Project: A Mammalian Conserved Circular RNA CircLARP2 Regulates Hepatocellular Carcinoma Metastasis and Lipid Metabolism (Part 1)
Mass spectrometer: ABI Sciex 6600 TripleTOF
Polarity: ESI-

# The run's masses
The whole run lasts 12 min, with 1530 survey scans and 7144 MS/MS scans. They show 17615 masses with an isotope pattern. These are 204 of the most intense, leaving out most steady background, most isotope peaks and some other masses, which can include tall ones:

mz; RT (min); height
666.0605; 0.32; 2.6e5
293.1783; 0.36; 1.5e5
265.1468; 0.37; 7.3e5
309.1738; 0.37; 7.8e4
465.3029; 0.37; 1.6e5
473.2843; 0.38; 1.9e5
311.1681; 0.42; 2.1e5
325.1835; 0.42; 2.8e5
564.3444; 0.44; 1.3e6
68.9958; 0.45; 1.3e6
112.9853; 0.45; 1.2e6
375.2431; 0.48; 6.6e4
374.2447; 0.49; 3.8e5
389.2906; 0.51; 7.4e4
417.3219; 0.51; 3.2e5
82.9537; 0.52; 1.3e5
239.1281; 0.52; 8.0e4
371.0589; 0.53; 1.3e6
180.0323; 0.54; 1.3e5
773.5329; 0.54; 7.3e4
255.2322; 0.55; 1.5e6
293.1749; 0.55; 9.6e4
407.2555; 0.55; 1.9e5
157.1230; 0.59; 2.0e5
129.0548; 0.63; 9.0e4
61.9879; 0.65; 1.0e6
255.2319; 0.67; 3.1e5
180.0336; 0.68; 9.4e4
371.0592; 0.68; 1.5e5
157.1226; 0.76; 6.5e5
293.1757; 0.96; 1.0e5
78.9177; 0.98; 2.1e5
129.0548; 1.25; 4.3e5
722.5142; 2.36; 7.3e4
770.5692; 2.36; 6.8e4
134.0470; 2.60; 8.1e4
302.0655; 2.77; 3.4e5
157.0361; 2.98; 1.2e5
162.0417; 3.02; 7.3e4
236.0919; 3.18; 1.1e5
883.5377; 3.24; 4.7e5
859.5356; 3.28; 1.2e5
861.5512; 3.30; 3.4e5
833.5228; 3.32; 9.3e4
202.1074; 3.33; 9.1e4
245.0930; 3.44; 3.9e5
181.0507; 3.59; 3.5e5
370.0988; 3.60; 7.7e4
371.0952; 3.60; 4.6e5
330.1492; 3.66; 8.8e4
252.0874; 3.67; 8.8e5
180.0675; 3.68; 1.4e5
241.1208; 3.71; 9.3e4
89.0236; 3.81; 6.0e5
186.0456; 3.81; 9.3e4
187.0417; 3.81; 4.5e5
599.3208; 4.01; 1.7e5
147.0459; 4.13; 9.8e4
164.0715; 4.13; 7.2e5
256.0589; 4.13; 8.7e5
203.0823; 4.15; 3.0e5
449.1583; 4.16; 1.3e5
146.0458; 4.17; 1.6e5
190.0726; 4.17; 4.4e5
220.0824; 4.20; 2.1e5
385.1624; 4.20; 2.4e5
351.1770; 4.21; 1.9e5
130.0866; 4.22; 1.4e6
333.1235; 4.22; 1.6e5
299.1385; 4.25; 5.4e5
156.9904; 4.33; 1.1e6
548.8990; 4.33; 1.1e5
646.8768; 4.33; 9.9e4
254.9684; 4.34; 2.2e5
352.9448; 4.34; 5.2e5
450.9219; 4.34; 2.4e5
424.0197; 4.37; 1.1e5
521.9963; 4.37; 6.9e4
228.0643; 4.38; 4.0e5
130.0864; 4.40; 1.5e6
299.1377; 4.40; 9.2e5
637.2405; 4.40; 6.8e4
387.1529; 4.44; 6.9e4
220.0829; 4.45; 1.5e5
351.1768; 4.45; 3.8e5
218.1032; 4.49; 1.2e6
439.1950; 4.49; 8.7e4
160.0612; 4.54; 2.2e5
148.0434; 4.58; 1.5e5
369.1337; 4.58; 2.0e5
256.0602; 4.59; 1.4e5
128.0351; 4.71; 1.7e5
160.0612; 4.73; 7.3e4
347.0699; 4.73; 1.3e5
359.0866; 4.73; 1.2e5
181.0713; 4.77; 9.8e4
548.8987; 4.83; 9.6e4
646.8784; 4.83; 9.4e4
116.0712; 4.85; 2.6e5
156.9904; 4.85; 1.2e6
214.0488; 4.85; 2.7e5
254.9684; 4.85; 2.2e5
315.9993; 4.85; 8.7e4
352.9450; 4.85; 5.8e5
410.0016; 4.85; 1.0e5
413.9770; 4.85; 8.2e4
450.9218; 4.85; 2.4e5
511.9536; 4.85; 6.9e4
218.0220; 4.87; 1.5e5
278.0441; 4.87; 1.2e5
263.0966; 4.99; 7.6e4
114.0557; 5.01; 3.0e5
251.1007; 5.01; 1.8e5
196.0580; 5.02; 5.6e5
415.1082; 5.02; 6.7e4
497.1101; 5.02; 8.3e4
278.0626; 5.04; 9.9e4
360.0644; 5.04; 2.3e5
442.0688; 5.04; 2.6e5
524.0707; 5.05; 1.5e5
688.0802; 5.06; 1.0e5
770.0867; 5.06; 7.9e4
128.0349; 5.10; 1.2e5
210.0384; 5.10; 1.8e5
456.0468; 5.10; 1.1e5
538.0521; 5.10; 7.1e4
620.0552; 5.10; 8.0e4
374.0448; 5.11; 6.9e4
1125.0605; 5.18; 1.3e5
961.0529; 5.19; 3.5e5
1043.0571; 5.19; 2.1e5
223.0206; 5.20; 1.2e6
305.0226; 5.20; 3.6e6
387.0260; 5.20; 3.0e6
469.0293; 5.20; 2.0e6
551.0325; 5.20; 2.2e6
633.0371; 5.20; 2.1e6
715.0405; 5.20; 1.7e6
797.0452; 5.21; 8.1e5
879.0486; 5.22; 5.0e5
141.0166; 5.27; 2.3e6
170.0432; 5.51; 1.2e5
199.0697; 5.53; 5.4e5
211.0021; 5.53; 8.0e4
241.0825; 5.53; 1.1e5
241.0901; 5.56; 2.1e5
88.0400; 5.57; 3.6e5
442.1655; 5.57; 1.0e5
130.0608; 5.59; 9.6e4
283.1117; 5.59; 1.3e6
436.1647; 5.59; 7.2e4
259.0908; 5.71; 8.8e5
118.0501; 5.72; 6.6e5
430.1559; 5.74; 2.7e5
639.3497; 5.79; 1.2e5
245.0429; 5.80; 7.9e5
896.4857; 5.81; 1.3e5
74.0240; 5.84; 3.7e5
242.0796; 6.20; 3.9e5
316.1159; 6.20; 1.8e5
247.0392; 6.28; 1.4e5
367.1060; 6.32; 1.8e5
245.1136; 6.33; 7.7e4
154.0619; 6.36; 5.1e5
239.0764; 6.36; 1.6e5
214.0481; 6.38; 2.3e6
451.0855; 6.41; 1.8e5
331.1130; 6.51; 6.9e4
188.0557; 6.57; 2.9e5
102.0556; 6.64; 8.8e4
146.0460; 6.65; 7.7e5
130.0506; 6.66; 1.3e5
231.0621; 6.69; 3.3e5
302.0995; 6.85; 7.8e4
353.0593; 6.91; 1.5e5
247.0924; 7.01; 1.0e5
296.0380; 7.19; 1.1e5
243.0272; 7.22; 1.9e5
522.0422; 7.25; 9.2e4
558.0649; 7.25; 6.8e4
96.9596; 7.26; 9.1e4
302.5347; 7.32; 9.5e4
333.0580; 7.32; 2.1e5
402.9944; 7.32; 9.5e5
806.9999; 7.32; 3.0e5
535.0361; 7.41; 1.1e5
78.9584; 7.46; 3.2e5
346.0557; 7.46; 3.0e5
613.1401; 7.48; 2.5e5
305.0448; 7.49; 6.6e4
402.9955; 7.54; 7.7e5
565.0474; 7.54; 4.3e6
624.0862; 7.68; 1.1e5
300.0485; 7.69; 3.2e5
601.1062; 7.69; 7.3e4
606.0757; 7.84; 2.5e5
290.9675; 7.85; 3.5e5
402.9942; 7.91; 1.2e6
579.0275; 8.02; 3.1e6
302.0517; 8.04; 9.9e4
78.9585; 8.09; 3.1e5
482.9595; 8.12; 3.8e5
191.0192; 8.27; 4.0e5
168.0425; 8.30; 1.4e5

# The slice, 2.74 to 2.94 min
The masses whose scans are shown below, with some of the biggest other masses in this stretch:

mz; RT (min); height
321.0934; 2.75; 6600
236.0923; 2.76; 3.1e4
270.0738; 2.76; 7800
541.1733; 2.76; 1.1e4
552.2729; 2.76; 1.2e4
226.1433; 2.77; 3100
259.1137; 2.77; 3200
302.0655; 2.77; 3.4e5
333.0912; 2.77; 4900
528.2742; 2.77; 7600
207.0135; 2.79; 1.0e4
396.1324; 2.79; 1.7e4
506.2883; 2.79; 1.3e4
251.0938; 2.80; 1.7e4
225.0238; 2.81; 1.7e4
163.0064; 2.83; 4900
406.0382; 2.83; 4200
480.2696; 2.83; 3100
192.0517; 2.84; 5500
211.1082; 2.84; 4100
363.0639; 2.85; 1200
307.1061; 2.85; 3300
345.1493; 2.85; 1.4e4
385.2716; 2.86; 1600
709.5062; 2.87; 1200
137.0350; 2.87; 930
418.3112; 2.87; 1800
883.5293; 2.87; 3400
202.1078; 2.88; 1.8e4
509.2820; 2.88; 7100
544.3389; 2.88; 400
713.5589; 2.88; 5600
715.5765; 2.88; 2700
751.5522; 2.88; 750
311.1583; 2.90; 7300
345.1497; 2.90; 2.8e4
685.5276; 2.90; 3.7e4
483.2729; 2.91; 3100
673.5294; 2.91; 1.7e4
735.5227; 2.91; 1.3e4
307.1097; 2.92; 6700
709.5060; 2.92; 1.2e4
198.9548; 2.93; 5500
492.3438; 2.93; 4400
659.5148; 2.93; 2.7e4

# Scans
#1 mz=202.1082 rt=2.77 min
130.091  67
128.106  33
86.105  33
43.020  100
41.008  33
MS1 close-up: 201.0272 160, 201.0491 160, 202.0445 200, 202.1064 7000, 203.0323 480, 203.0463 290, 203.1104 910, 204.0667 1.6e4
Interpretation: Tentative composition C9H16NO4-.

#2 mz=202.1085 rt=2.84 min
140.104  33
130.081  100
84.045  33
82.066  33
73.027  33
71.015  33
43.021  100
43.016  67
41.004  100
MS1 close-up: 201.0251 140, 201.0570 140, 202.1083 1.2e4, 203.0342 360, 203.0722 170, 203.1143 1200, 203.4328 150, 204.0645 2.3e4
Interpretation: The ion is C9H16NO4-. Much of the strong signal is not assigned to this ion.

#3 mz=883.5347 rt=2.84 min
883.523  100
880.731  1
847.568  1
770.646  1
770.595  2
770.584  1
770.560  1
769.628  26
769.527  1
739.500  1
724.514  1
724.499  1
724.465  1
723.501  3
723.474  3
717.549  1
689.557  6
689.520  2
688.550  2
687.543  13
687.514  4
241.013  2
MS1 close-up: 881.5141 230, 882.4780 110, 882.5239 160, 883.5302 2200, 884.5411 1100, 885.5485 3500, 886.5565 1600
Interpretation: Tentative composition C47H80O13P-.

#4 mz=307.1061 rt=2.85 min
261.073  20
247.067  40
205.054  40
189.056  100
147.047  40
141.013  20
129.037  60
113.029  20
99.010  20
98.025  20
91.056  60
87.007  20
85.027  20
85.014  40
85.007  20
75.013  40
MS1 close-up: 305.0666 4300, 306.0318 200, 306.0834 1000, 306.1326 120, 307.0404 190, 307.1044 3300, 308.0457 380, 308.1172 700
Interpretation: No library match. Formula: undetermined. Low-mass fragments fit 99.010 C4H3O3-, 98.025 C4H4NO2-, 91.056 C7H7-.

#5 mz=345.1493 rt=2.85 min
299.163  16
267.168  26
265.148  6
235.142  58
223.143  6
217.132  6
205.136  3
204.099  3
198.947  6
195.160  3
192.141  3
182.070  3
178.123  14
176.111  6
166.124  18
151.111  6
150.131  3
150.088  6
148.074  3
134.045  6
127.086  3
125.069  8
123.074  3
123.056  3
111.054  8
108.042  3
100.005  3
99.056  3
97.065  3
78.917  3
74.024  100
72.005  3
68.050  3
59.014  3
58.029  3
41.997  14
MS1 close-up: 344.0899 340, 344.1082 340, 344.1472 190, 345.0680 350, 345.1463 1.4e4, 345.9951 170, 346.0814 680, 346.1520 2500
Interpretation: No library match. Ranked ion formulas (unconfirmed): C15H25N2O5S- 0.21. Low-mass fragments fit 74.024 C2H4NO2-. Commonly read as 74.024 (glycinate), though other structures fit.

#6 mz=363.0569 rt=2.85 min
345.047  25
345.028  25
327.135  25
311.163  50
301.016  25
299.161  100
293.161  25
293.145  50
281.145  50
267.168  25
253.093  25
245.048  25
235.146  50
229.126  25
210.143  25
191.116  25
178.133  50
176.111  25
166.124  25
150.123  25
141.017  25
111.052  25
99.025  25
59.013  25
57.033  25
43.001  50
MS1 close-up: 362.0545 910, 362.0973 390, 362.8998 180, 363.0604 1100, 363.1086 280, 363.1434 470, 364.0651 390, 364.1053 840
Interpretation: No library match. Formula: undetermined. Low-mass fragments fit 59.013 C2H3O2-. The spectrum may be mixed.

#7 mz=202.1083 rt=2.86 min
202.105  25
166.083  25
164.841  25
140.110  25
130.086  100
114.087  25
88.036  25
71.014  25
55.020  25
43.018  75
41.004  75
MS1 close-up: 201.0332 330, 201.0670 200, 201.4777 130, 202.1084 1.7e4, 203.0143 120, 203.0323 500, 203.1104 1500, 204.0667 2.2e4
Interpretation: The ion is C9H16NO4-. A better scan would help confirm this.

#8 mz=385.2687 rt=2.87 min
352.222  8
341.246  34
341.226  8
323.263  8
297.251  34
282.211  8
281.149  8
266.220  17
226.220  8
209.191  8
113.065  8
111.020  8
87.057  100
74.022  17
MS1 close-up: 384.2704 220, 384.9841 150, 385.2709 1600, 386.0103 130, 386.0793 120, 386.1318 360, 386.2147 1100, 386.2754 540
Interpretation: C20H37N2O5-; most likely C20H38N2O5 as [M-H]-. No structure assigned. Class: Carboxylic acids and derivatives.
Peak formulas, by exact mass:
- m/z 87.057 C3H7N2O-
- m/z 111.020 C4H3N2O2-
- m/z 209.191 C14H25O-
- m/z 341.246 C18H33N2O4- (loss of C2H4O)

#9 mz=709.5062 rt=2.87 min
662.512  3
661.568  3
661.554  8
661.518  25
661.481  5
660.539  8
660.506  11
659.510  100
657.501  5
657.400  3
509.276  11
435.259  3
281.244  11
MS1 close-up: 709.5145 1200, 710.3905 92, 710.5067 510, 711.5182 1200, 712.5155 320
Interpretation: Tentative composition C37H75ClN2O6P-. This ion alone may not settle the call.
Peak formulas, by exact mass:
- m/z 660.539 C37H75NO6P- (loss of ClN)
- m/z 661.481 C36H71ClN2O4P- (loss of CH4O2)

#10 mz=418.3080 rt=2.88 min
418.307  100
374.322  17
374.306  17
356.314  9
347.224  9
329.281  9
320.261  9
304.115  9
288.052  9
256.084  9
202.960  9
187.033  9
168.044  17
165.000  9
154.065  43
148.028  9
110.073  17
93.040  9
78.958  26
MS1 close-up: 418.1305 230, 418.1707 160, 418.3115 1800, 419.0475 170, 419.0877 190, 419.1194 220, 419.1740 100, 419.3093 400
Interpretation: A weak lead: FA 18:1 amide of histidine, C24H41N3O3, [M-H]-.

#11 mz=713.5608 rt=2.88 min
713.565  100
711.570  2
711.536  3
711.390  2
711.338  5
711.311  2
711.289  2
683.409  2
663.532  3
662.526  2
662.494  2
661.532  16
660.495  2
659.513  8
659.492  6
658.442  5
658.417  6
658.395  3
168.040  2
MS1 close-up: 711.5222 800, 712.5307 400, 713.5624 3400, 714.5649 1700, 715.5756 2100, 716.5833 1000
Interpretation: Tentative composition C40H78N2O6P-. This ion alone may not settle the call.

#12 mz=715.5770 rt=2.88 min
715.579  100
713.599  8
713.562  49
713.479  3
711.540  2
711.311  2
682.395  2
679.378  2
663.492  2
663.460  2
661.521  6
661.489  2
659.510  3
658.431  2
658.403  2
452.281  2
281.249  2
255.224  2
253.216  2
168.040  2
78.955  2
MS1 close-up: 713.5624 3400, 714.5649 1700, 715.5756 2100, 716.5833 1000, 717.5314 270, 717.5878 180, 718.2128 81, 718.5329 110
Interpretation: Tentative composition C40H80N2O6P-.

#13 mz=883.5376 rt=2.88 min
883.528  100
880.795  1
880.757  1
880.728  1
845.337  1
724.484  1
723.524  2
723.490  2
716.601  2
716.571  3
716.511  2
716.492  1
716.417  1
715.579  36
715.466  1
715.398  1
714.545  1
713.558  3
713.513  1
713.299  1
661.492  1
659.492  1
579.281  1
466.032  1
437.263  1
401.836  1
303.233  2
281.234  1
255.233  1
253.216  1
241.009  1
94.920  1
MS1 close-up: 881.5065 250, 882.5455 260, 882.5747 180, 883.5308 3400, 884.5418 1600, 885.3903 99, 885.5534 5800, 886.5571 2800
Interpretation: A weak lead: PI 38:5, C47H81O13P, [M-H]-.
Peak formulas, by exact mass:
- m/z 303.233 C20H31O2-
- m/z 713.558 C41H77O9-
- m/z 883.528 precursor

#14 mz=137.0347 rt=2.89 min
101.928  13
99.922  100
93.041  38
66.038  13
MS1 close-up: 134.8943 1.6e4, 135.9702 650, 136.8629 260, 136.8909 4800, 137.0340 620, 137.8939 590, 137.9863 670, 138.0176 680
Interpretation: Tentative composition C6H5N2O2-. Possibly formed in the source. Much of the strong signal is not assigned to this ion. The spectrum may be mixed.

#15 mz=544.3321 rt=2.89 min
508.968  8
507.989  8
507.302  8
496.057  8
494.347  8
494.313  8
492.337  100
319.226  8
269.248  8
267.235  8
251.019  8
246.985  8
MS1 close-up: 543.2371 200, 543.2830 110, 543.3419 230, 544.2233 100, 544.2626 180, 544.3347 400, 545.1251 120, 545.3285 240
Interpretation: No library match. Ranked ion formulas (unconfirmed): C28H50NO7S- 0.57. Top candidate: [M-H]- of C28H51NO7S. If C28H50NO7S-: assigned product ions: 494.347 C28H48NO6-, 319.226 C20H31O3-, 269.248 C17H33O2-, 267.235 C17H31O2-. The spectrum may be mixed.

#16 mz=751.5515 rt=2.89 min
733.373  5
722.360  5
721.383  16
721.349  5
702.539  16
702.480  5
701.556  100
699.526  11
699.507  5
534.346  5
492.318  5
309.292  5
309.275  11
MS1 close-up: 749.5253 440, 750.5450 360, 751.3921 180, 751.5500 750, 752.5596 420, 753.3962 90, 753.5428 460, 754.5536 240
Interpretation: Likely the lipid SM 35:1;O2 (C40H81N2O6P, [M+Cl]-). This ion alone may not settle the call.
Peak formulas, by exact mass:
- m/z 309.292 C19H37N2O-
- m/z 534.346 C28H54ClNO4P-
- m/z 699.526 C36H77ClN2O6P- (loss of C4H4)

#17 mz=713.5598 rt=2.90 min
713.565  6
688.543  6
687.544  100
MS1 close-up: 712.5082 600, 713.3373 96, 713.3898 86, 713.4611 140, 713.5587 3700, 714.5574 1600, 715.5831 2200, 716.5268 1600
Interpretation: Tentative composition C40H78N2O6P-. This ion alone may not settle the call.
Peak formulas, by exact mass:
- m/z 687.544 C38H76N2O6P- (loss of C2H2)
- m/z 713.565 precursor

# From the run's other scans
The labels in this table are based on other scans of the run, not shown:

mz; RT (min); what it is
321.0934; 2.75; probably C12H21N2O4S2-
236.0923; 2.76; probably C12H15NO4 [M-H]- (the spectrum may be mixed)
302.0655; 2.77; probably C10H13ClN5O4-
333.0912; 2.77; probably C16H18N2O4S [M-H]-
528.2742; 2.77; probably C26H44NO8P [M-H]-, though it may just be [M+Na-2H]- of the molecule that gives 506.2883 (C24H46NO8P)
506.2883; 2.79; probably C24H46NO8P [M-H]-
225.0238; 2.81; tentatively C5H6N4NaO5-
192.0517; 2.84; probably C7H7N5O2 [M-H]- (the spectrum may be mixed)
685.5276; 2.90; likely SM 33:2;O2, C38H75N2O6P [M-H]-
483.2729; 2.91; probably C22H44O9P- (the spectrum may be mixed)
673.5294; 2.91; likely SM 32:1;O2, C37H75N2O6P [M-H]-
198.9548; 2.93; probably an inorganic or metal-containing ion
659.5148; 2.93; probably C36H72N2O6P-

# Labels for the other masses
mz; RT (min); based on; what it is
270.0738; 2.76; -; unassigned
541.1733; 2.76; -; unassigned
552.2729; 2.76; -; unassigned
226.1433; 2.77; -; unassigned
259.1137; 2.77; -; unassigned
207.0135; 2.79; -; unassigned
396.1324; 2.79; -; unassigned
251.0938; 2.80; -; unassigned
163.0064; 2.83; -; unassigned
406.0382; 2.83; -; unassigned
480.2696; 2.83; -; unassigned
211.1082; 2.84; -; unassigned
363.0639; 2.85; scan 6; unassigned
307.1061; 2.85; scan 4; unassigned
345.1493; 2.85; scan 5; unassigned
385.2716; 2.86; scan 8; probably C20H38N2O5 [M-H]-
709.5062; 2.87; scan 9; tentatively C37H75ClN2O6P-
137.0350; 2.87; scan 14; tentatively C6H5N2O2- (the spectrum may be mixed)
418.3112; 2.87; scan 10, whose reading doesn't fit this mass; unassigned
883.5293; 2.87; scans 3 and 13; tentatively PI 38:5, C47H81O13P [M-H]-
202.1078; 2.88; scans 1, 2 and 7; tentatively C9H16NO4-
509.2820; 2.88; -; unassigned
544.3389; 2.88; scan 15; unassigned
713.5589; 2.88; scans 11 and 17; tentatively C40H78N2O6P-
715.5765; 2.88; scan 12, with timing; probably [M-H]- of the molecule that gives 751.5522 (likely SM 35:1;O2)
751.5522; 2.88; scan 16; likely SM 35:1;O2, C40H81N2O6P [M+Cl]-
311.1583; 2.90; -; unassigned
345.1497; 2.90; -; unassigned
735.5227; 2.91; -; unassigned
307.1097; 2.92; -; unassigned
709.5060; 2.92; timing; probably [M+Cl]- of the molecule that gives 673.5294 (likely SM 32:1;O2)
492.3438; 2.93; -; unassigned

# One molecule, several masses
- At 2.88 min, 2 masses probably come from one molecule, likely SM 35:1;O2 (C40H81N2O6P): 751.5522 [M+Cl]- and 715.5765 [M-H]-.
- At 2.91 min, 2 masses probably come from one molecule, likely SM 32:1;O2 (C37H75N2O6P): 673.5294 [M-H]- and 709.5060 [M+Cl]-.